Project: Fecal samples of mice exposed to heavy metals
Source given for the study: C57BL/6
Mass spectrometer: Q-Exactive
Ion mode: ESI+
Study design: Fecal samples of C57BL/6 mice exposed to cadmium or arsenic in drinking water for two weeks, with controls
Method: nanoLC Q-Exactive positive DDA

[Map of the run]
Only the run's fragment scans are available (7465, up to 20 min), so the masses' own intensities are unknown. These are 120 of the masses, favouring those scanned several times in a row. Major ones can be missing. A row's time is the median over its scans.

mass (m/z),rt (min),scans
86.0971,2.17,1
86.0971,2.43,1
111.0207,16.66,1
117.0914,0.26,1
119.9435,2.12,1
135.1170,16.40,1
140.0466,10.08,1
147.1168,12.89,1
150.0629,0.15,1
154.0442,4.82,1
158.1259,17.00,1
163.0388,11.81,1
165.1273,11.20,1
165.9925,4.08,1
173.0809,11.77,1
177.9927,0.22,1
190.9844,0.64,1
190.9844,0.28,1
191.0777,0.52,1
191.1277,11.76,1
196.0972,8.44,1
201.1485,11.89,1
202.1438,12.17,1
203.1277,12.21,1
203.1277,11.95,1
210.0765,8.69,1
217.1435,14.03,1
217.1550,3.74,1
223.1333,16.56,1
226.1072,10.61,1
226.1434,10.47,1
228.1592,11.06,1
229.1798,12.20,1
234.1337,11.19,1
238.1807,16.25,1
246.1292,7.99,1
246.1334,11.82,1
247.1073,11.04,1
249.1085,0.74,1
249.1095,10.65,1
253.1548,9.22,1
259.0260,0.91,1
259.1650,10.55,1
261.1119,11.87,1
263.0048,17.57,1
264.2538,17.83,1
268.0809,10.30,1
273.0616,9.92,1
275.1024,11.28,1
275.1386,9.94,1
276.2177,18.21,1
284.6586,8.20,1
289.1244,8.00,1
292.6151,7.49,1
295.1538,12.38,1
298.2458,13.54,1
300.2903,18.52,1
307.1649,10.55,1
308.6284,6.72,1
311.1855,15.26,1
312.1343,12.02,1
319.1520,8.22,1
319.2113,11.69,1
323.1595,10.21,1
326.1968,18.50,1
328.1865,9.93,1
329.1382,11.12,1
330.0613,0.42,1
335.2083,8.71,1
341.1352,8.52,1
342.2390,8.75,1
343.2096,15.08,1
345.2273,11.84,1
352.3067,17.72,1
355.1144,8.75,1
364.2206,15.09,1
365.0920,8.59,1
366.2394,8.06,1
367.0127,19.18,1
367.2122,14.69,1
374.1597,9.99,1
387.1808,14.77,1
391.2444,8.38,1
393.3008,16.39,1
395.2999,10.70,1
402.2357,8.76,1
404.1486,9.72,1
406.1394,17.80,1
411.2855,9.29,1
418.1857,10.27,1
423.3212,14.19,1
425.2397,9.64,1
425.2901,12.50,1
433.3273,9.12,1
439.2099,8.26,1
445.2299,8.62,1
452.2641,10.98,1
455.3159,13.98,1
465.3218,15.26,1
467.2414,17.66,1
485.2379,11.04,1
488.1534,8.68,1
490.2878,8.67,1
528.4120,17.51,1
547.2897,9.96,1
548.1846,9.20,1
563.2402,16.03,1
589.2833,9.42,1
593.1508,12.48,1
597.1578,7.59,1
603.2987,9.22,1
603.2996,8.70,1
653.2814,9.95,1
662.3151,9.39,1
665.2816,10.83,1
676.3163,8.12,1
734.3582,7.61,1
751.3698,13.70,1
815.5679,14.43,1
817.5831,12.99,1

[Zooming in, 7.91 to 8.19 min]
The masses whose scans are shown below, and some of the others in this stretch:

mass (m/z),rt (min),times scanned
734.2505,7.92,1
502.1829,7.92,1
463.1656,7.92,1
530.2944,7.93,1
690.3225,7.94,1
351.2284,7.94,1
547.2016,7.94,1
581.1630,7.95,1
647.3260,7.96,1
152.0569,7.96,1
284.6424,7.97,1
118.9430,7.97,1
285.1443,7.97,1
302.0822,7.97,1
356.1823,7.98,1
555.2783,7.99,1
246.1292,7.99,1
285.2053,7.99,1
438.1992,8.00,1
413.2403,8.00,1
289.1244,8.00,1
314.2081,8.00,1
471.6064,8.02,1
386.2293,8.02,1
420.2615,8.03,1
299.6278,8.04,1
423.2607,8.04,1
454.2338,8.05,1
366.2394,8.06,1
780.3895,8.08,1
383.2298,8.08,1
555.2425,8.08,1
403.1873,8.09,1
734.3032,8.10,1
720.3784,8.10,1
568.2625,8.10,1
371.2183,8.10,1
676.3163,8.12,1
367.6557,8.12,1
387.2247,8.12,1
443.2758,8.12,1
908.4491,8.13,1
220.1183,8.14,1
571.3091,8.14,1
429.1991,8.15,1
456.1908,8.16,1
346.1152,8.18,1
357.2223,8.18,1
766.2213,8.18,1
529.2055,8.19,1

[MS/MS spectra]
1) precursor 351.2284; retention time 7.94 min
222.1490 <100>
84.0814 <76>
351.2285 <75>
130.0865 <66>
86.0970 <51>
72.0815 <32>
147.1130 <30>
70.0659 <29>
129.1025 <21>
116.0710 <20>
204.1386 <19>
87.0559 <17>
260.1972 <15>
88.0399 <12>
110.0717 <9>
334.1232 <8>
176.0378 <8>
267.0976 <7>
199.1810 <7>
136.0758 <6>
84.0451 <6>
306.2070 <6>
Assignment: Ion C19H31N2O4+, likely [M+H]+ of C19H30N2O4; structure open.
Fragment ions: 70.0659 = C4H8N+; 72.0815 = C4H10N+; 84.0451 = C4H6NO+; 84.0814 = C5H10N+; 86.0970 = C5H12N+; 87.0559 = C3H7N2O+; 88.0399 = C3H6NO2+; 116.0710 = C5H10NO2+; 129.1025 = C6H13N2O+; 130.0865 = C6H12NO2+; 136.0758 = C8H10NO+; 147.1130 = C6H15N2O2+; 199.1810 = C11H23N2O+; 204.1386 = C13H18NO+; 222.1490 = C13H20NO2+; 306.2070 = C18H28NO3+ (loss of CH3NO); 351.2285 = C19H31N2O4+ (precursor)

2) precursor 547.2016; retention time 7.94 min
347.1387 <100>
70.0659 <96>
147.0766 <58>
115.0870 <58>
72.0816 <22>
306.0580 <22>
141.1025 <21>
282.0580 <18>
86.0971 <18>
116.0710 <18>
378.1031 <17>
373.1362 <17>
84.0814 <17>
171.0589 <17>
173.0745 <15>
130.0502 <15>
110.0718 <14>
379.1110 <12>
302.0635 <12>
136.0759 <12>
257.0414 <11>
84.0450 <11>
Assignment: Small ions: 147.0766 C5H11N2O3+, 130.0502 C5H8NO3+, 116.0710 C5H10NO2+, 115.0870 C5H11N2O+, 86.0971 C5H12N+, 84.0814 C5H10N+, 84.0450 C4H6NO+, 72.0816 C4H10N+, 70.0659 C4H8N+. Possible markers: 86.0971 (leucine or isoleucine immonium), 84.0814 (lysine or pipecolate immonium), 70.0659 (proline immonium).

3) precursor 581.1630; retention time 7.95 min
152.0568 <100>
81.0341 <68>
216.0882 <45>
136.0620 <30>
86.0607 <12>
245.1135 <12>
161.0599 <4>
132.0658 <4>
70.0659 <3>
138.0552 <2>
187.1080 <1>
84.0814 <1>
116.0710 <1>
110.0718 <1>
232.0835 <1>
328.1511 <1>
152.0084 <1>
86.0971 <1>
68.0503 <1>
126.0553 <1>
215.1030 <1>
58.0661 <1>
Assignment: Ion C20H26N10O9P+, likely [M+H]+ of C20H25N10O9P; structure open. Likely class: Purine nucleotides.
Structure candidates for C20H25N10O9P [M+H]+, most likely first: 0.25 Nc1nc2c(ncn2C2CC(O)C(COP(=O)(O)OC3CC(n4cnc5c(N)ncnc54)OC3CO)O2)c(=O)[nH]1; 0.20 Nc1nc2c(ncn2C2CC(O)C(COP(=O)(O)OCC3OC(n4cnc5c(N)ncnc54)CC3O)O2)c(=O)[nH]1; 0.06 Nc1nc2c(ncn2C2CC(OP(=O)(O)OCC3OC(n4cnc5c(N)ncnc54)CC3O)C(CO)O2)c(=O)[nH]1; 0.04 Nc1nc2c(ncn2C2OC(CO)CC2OP(=O)(O)OCC2OC(n3cnc4c(N)ncnc43)CC2O)c(=O)[nH]1; 0.45 something else
Fragment ions: 81.0341 = C5H5O+; 86.0607 = C4H8NO+; 136.0620 = C5H6N5+

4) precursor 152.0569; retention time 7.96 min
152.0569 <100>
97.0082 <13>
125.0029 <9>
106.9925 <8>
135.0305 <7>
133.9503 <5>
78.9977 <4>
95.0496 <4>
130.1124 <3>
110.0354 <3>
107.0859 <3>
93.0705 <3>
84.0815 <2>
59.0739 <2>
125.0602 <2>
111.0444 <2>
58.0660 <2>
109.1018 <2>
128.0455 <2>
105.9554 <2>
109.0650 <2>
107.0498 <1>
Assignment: Ion formula C5H6N5O+; adduct and structure open.

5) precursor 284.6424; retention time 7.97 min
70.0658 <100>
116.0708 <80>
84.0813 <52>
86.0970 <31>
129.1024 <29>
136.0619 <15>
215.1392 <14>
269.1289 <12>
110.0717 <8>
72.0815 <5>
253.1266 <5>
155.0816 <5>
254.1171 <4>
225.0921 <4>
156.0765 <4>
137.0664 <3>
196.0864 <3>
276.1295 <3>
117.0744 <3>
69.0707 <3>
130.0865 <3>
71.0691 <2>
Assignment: Small ions: 84.0813 C5H10N+, 72.0815 C4H10N+, 70.0658 C4H8N+. Possible markers: 84.0813 (lysine or pipecolate immonium), 70.0658 (proline immonium).

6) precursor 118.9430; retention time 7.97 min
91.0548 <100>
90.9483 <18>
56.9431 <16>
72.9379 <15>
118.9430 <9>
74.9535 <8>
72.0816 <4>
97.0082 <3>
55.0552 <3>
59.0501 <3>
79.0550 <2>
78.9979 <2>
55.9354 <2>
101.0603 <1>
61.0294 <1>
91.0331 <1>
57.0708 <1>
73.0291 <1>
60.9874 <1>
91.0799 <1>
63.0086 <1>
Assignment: Reads as iron adduct ion (FeCH3O3+).

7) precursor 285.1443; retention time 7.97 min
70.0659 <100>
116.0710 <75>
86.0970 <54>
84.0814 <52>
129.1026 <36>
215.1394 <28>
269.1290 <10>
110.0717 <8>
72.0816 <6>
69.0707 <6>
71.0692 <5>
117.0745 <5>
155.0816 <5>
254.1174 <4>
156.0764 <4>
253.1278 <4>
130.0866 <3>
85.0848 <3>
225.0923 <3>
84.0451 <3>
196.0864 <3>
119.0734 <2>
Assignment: Formula candidates: C13H21N2O5+ 0.51. If right, neutral C13H20N2O5, [M+H]+. If C13H21N2O5+: assigned ions: 215.1394 C10H19N2O3+, 155.0816 C7H11N2O2+, 129.1026 C6H13N2O+, 116.0710 C5H10NO2+, 86.0970 C5H12N+, 84.0814 C5H10N+, 72.0816 C4H10N+, 70.0659 C4H8N+, 69.0707 C5H9+.

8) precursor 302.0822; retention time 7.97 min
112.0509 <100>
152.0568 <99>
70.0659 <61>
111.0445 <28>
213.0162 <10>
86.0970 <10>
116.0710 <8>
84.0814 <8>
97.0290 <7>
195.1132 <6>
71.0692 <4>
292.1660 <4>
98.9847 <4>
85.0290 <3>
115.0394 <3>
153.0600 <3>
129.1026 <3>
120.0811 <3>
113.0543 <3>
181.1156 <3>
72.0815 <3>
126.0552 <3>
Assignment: Small ions: 116.0710 C5H10NO2+, 112.0509 C4H6N3O+, 97.0290 C5H5O2+, 86.0970 C5H12N+, 84.0814 C5H10N+, 70.0659 C4H8N+. Possible markers: 70.0659 (proline immonium).

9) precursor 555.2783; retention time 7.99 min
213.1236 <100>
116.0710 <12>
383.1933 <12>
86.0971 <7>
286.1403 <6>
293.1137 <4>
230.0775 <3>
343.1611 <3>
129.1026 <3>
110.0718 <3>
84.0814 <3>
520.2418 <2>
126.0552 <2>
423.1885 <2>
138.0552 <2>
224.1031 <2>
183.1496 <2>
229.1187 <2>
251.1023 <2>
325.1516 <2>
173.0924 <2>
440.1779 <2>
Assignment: Ion C24H39N6O9+, likely [M+H]+ of C24H38N6O9; structure open.
Fragment ions: 86.0971 = C5H12N+; 116.0710 = C5H10NO2+; 213.1236 = C10H17N2O3+; 286.1403 = C12H20N3O5+; 383.1933 = C17H27N4O6+

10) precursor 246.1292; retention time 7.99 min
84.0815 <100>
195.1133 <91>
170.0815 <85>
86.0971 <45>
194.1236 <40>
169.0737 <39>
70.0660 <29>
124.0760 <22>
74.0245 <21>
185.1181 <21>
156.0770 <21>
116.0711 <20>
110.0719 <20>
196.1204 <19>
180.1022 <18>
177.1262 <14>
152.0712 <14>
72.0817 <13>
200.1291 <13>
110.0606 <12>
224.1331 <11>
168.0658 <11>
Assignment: Small ions: 156.0770 C6H10N3O2+, 116.0711 C5H10NO2+, 110.0606 C6H8NO+, 86.0971 C5H12N+, 84.0815 C5H10N+, 74.0245 C2H4NO2+, 72.0817 C4H10N+, 70.0660 C4H8N+. Possible markers: 86.0971 (leucine or isoleucine immonium), 84.0815 (lysine or pipecolate immonium), 70.0660 (proline immonium).

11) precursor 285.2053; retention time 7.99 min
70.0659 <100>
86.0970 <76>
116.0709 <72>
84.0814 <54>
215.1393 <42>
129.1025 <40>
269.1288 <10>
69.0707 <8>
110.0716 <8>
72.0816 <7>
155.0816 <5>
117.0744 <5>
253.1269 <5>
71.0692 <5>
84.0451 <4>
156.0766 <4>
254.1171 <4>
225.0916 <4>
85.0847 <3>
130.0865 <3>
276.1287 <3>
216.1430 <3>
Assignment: Tentative composition C12H25N6O2+. This spectrum alone may not be enough to confirm it.
Structure candidates for C12H24N6O2 [M+H]+, most likely first: 0.14 N=C(N)NCCCCNC(=O)C1CCCN1C(=O)CN (in silico); 0.86 something else
Fragment ions: 69.0707 = C5H9+; 70.0659 = C4H8N+; 72.0816 = C4H10N+; 84.0451 = C4H6NO+; 84.0814 = C5H10N+; 86.0970 = C5H12N+; 110.0716 = C5H8N3+; 116.0709 = C5H10NO2+; 129.1025 = C6H13N2O+; 155.0816 = C7H11N2O2+

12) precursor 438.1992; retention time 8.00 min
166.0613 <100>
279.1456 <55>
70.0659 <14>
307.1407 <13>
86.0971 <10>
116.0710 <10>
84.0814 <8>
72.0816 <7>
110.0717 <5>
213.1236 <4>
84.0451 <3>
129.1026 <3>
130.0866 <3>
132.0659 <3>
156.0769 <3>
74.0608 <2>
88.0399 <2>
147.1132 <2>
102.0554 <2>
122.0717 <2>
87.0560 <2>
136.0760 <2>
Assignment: Small ions: 116.0710 C5H10NO2+, 86.0971 C5H12N+, 84.0814 C5H10N+, 72.0816 C4H10N+, 70.0659 C4H8N+.

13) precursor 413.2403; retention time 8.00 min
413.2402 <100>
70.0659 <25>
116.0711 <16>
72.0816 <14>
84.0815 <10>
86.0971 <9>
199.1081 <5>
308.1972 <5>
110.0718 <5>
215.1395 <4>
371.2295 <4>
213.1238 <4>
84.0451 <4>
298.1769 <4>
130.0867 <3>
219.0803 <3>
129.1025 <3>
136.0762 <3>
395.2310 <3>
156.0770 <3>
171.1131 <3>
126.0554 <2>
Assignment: Losses from the precursor: H2O to 395.2310, C2H2O to 371.2295. Small ions: 156.0770 C6H10N3O2+, 116.0711 C5H10NO2+, 86.0971 C5H12N+, 84.0815 C5H10N+, 84.0451 C4H6NO+, 72.0816 C4H10N+, 70.0659 C4H8N+. Possible markers: 86.0971 (leucine or isoleucine immonium), 84.0815 (lysine or pipecolate immonium), 84.0451 (glutamate or glutamine fragment). Formula candidates: C19H33N4O6+ 0.37.

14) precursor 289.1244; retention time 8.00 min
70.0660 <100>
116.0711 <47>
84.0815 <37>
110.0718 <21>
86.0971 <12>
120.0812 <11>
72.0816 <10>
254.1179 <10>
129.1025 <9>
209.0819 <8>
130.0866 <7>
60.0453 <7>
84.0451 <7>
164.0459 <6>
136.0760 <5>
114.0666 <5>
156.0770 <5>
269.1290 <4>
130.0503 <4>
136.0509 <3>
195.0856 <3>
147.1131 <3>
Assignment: Small ions: 86.0971 C5H12N+, 84.0815 C5H10N+, 84.0451 C4H6NO+, 72.0816 C4H10N+, 70.0660 C4H8N+, 60.0453 C2H6NO+. Possible markers: 84.0815 (lysine or pipecolate immonium), 70.0660 (proline immonium).

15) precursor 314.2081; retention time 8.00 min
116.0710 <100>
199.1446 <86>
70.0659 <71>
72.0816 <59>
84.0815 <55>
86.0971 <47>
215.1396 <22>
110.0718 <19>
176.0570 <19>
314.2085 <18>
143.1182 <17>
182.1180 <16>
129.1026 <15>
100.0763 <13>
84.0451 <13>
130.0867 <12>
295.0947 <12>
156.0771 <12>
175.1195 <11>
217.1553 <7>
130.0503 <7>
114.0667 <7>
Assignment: Ion C15H28N3O4+, likely [M+H]+ of C15H27N3O4; structure open.
Fragment ions: 70.0659 = C4H8N+; 72.0816 = C4H10N+; 84.0451 = C4H6NO+; 84.0815 = C5H10N+; 86.0971 = C5H12N+; 100.0763 = C5H10NO+; 110.0718 = C5H8N3+; 114.0667 = C4H8N3O+; 116.0710 = C5H10NO2+; 129.1026 = C6H13N2O+; 130.0503 = C5H8NO3+; 130.0867 = C6H12NO2+; 143.1182 = C7H15N2O+; 156.0771 = C6H10N3O2+; 182.1180 = C10H16NO2+; 199.1446 = C10H19N2O2+; 215.1396 = C10H19N2O3+ (loss of C5H9NO); 217.1553 = C10H21N2O3+ (loss of C5H7NO); 314.2085 = C15H28N3O4+ (precursor)

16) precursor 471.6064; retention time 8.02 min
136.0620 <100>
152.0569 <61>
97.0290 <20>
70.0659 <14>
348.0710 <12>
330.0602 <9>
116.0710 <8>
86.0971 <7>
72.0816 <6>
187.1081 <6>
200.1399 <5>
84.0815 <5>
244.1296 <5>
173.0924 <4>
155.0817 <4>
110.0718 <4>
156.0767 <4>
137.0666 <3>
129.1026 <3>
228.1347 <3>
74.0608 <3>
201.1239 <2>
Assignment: Small ions: 116.0710 C5H10NO2+, 97.0290 C5H5O2+, 86.0971 C5H12N+, 84.0815 C5H10N+, 72.0816 C4H10N+, 70.0659 C4H8N+.

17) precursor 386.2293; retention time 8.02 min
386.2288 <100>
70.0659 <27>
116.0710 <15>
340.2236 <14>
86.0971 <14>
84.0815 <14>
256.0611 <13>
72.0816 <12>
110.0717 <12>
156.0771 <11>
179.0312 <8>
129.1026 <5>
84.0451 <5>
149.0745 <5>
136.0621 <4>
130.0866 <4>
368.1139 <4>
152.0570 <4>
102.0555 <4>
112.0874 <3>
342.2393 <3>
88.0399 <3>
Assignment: Losses from the precursor: CO2 to 342.2393, CH2O2 to 340.2236. Formula candidates: C18H32N3O6+ 0.81. If right, neutral C18H31N3O6, [M+H]+. If C18H32N3O6+: assigned product ions: 342.2393 C17H32N3O4+, 340.2236 C17H30N3O4+, 179.0312 C4H7N2O6+, 156.0771 C6H10N3O2+, 130.0866 C6H12NO2+, 129.1026 C6H13N2O+, 116.0710 C5H10NO2+, 112.0874 C5H10N3+, 110.0717 C5H8N3+, 102.0555 C4H8NO2+, 88.0399 C3H6NO2+, 86.0971 C5H12N+, 84.0815 C5H10N+, 84.0451 C4H6NO+, 72.0816 C4H10N+, 70.0659 C4H8N+.

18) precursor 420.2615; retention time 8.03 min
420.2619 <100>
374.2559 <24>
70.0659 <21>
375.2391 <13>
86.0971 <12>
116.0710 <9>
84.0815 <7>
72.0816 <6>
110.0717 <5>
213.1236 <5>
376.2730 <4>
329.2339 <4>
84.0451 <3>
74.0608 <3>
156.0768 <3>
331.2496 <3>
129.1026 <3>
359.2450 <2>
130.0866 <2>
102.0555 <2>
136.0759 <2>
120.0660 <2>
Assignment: Losses from the precursor: CO2 to 376.2730, CH2O2 to 374.2559. Small ions: 156.0768 C6H10N3O2+, 120.0660 C4H10NO3+, 116.0710 C5H10NO2+, 102.0555 C4H8NO2+, 86.0971 C5H12N+, 84.0815 C5H10N+, 84.0451 C4H6NO+, 74.0608 C3H8NO+, 72.0816 C4H10N+, 70.0659 C4H8N+. Possible markers: 86.0971 (leucine or isoleucine immonium), 84.0815 (lysine or pipecolate immonium), 70.0659 (proline immonium). Formula candidates: C21H34N5O4+ 0.35.

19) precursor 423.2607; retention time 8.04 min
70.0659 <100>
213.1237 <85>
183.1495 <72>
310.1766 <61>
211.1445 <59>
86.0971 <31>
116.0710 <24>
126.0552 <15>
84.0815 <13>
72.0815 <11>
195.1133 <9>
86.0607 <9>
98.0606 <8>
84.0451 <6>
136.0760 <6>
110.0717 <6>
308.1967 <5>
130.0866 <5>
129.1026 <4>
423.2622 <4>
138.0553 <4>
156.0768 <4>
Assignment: Ion C21H35N4O5+, likely [M+H]+ of C21H34N4O5; structure open. Likely class: Polypeptides.
Structure candidates for C21H34N4O5 [M+H]+, most likely first: 0.12 CC(C)CC(N)C(=O)N1CCCC1C(=O)N1CCCC1C(=O)N1CCCC1C(=O)O (in silico); 0.09 CCC(C)C(N)C(=O)N1CCCC1C(=O)N1CCCC1C(=O)N1CCCC1C(=O)O (in silico); 0.79 something else
Fragment ions: 70.0659 = C4H8N+; 72.0815 = C4H10N+; 84.0451 = C4H6NO+; 84.0815 = C5H10N+; 86.0607 = C4H8NO+; 86.0971 = C5H12N+; 98.0606 = C5H8NO+; 110.0717 = C5H8N3+; 116.0710 = C5H10NO2+; 126.0552 = C6H8NO2+; 129.1026 = C6H13N2O+; 130.0866 = C6H12NO2+; 136.0760 = C8H10NO+; 138.0553 = C7H8NO2+; 183.1495 = C10H19N2O+; 195.1133 = C10H15N2O2+; 211.1445 = C11H19N2O2+; 213.1237 = C10H17N2O3+; 308.1967 = C16H26N3O3+; 310.1766 = C15H24N3O4+; 423.2622 = C21H35N4O5+ (precursor)

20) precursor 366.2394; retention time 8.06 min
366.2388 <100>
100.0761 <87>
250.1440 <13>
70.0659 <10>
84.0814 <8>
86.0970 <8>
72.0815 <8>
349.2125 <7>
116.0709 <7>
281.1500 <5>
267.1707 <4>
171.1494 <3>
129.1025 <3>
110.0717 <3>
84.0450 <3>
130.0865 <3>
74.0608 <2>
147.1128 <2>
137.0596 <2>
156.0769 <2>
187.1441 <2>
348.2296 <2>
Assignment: Ion C19H32N3O4+, likely [M+H]+ of C19H31N3O4; structure open.
Structure candidates for C19H31N3O4 [M+H]+, most likely first: 0.21 COc1cc(CCC(=O)NCCCCNCCCNC(C)=O)ccc1O (in silico); 0.79 something else
Fragment ions: 70.0659 = C4H8N+; 72.0815 = C4H10N+; 84.0814 = C5H10N+; 86.0970 = C5H12N+; 100.0761 = C5H10NO+; 116.0709 = C5H10NO2+; 250.1440 = C14H20NO3+; 267.1707 = C14H23N2O3+ (loss of C5H9NO); 281.1500 = C14H21N2O4+ (loss of C5H11N); 349.2125 = C19H29N2O4+ (loss of NH3); 366.2388 = C19H32N3O4+ (precursor)

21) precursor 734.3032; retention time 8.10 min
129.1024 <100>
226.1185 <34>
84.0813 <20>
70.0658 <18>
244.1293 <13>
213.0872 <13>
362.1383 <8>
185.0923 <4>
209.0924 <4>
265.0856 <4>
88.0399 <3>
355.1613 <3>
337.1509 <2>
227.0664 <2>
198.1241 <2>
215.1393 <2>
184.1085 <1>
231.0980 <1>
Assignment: Ion formula C29H48N7O13S+; adduct and structure open. Likely class: Polypeptides.
Fragment ions: 70.0658 = C4H8N+; 84.0813 = C5H10N+; 129.1024 = C6H13N2O+; 185.0923 = C8H13N2O3+; 209.0924 = C10H13N2O3+; 213.0872 = C9H13N2O4+; 244.1293 = C10H18N3O4+

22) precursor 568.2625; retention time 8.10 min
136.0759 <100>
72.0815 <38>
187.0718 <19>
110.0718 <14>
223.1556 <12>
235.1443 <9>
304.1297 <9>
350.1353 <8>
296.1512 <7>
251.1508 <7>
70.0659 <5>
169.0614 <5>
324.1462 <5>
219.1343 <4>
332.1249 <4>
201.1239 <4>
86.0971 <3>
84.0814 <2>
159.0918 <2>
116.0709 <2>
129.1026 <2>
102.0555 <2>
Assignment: Ion C25H38N5O10+, likely [M+H]+ of C25H37N5O10; structure open.
Structure candidates for C25H37N5O10 [M+H]+, most likely first: 0.13 CC(C)C(NC(=O)C(Cc1ccc(O)cc1)NC(=O)CNC(=O)C(N)CCC(=O)O)C(=O)NC(C(=O)O)C(C)O (in silico); 0.87 something else
Fragment ions: 70.0659 = C4H8N+; 72.0815 = C4H10N+; 110.0718 = C5H8N3+; 136.0759 = C8H10NO+; 169.0614 = C7H9N2O3+; 187.0718 = C7H11N2O4+; 219.1343 = C9H19N2O4+; 235.1443 = C13H19N2O2+; 304.1297 = C15H18N3O4+; 324.1462 = C16H22NO6+; 350.1353 = C16H20N3O6+

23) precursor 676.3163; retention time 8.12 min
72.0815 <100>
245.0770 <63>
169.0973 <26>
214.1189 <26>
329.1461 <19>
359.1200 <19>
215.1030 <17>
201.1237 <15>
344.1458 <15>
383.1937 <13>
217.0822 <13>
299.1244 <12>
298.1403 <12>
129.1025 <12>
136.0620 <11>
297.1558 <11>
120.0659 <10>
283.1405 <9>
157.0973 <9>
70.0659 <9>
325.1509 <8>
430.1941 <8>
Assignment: Ion C27H46N7O13+, likely [M+H]+ of C27H45N7O13; structure open.
Fragment ions: 70.0659 = C4H8N+; 72.0815 = C4H10N+; 120.0659 = C4H10NO3+; 129.1025 = C6H13N2O+; 157.0973 = C7H13N2O2+; 169.0973 = C8H13N2O2+; 201.1237 = C9H17N2O3+; 214.1189 = C9H16N3O3+; 215.1030 = C9H15N2O4+; 217.0822 = C8H13N2O5+; 245.0770 = C9H13N2O6+; 298.1403 = C13H20N3O5+; 299.1244 = C13H19N2O6+

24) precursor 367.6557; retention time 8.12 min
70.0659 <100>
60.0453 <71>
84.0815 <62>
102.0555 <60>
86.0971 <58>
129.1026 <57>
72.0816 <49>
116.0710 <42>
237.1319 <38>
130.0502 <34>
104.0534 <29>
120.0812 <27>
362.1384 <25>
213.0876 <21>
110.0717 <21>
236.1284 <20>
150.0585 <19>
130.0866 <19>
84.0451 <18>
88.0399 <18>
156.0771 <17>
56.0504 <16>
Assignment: Small ions: 156.0771 C6H10N3O2+, 130.0502 C5H8NO3+, 120.0812 C8H10N+, 116.0710 C5H10NO2+, 110.0717 C5H8N3+, 102.0555 C4H8NO2+, 88.0399 C3H6NO2+, 86.0971 C5H12N+, 84.0815 C5H10N+, 84.0451 C4H6NO+, 72.0816 C4H10N+, 70.0659 C4H8N+, 60.0453 C2H6NO+, 56.0504 C3H6N+. Possible markers: 120.0812 (phenylalanine immonium), 110.0717 (histidine immonium), 86.0971 (leucine or isoleucine immonium).

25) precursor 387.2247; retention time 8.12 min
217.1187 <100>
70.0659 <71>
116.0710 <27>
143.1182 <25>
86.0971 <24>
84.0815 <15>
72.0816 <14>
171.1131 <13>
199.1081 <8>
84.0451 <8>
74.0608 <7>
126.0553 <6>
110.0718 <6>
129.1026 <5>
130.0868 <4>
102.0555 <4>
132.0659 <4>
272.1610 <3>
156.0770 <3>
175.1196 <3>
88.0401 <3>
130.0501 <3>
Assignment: Ion C17H31N4O6+, likely [M+H]+ of C17H30N4O6; structure open. Likely class: Polypeptides.
Structure candidates for C17H30N4O6 [M+H]+, most likely first: 0.07 CCC(C)C(NC(=O)CN)C(=O)N1CCCC1C(=O)NC(C(=O)O)C(C)O (in silico); 0.03 CC(C)CC(NC(=O)CN)C(=O)N1CCCC1C(=O)NC(C(=O)O)C(C)O (in silico); 0.90 something else
Fragment ions: 70.0659 = C4H8N+; 72.0816 = C4H10N+; 74.0608 = C3H8NO+; 84.0451 = C4H6NO+; 84.0815 = C5H10N+; 86.0971 = C5H12N+; 110.0718 = C5H8N3+; 116.0710 = C5H10NO2+; 126.0553 = C6H8NO2+; 129.1026 = C6H13N2O+; 130.0868 = C6H12NO2+; 143.1182 = C7H15N2O+; 171.1131 = C8H15N2O2+; 199.1081 = C9H15N2O3+; 217.1187 = C9H17N2O4+

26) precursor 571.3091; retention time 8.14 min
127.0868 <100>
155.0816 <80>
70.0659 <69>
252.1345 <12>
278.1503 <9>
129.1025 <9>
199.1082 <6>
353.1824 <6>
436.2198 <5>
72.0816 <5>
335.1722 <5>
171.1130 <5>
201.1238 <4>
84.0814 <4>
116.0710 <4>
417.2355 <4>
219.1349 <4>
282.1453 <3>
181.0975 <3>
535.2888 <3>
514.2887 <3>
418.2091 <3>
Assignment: Ion C25H43N6O9+, likely [M+H]+ of C25H42N6O9; structure open. Likely class: Polypeptides.
Structure candidates for C25H42N6O9 [M+H]+, most likely first: 0.15 CC(C)C(NC(=O)C(NC(=O)C(NC(=O)C1CCCN1C(=O)C1CCCN1C(=O)CN)C(C)O)C(C)O)C(=O)O (in silico); 0.85 something else
Fragment ions: 70.0659 = C4H8N+; 72.0816 = C4H10N+; 84.0814 = C5H10N+; 116.0710 = C5H10NO2+; 127.0868 = C6H11N2O+; 129.1025 = C6H13N2O+; 155.0816 = C7H11N2O2+; 171.1130 = C8H15N2O2+; 199.1082 = C9H15N2O3+; 201.1238 = C9H17N2O3+; 252.1345 = C12H18N3O3+; 278.1503 = C14H20N3O3+; 436.2198 = C20H30N5O6+

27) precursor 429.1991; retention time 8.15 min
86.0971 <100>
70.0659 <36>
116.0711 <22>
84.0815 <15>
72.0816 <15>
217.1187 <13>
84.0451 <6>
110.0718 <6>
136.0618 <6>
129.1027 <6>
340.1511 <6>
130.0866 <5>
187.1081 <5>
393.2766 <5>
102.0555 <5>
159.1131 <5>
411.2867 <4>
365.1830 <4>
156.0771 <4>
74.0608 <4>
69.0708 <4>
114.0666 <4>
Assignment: Small ions: 116.0711 C5H10NO2+, 86.0971 C5H12N+, 84.0815 C5H10N+, 84.0451 C4H6NO+, 72.0816 C4H10N+, 70.0659 C4H8N+. Possible markers: 86.0971 (leucine or isoleucine immonium), 84.0815 (lysine or pipecolate immonium), 70.0659 (proline immonium). Formula candidates: C18H29N4O8+ 0.24.

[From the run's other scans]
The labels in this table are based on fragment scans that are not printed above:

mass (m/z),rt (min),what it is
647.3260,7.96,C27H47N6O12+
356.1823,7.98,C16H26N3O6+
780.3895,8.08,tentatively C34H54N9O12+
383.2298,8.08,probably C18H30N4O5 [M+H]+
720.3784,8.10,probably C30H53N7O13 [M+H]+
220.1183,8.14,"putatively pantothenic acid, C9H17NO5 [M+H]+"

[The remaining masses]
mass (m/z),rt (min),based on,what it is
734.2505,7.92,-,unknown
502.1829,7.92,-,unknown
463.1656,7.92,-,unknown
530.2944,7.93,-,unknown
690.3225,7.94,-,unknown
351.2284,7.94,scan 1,probably C19H30N2O4 [M+H]+
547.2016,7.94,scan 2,unknown
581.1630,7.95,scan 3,probably C20H25N10O9P [M+H]+
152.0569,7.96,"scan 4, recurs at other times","probably C5H6N5O+ (perhaps background, or a peak's tail)"
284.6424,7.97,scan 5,unknown
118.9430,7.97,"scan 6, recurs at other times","probably an iron adduct ion (perhaps background, or a peak's tail)"
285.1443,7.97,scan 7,unknown
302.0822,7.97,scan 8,unknown
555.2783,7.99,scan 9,probably C24H38N6O9 [M+H]+
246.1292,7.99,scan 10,unknown
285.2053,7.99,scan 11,tentatively C12H25N6O2+
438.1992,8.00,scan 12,unknown
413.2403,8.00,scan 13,unknown
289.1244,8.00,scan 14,unknown
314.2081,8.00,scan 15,probably C15H27N3O4 [M+H]+
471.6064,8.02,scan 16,unknown
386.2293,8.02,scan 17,unknown
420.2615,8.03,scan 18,unknown
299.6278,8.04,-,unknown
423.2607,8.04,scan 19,probably C21H34N4O5 [M+H]+
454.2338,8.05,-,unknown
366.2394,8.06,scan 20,probably C19H31N3O4 [M+H]+
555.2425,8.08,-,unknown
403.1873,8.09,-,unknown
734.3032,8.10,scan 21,C29H48N7O13S+
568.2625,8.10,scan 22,probably C25H37N5O10 [M+H]+
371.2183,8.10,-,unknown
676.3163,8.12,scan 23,probably C27H45N7O13 [M+H]+
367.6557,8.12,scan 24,unknown
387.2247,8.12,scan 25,probably C17H30N4O6 [M+H]+
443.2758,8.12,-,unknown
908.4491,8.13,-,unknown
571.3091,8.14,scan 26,probably C25H42N6O9 [M+H]+
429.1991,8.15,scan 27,unknown
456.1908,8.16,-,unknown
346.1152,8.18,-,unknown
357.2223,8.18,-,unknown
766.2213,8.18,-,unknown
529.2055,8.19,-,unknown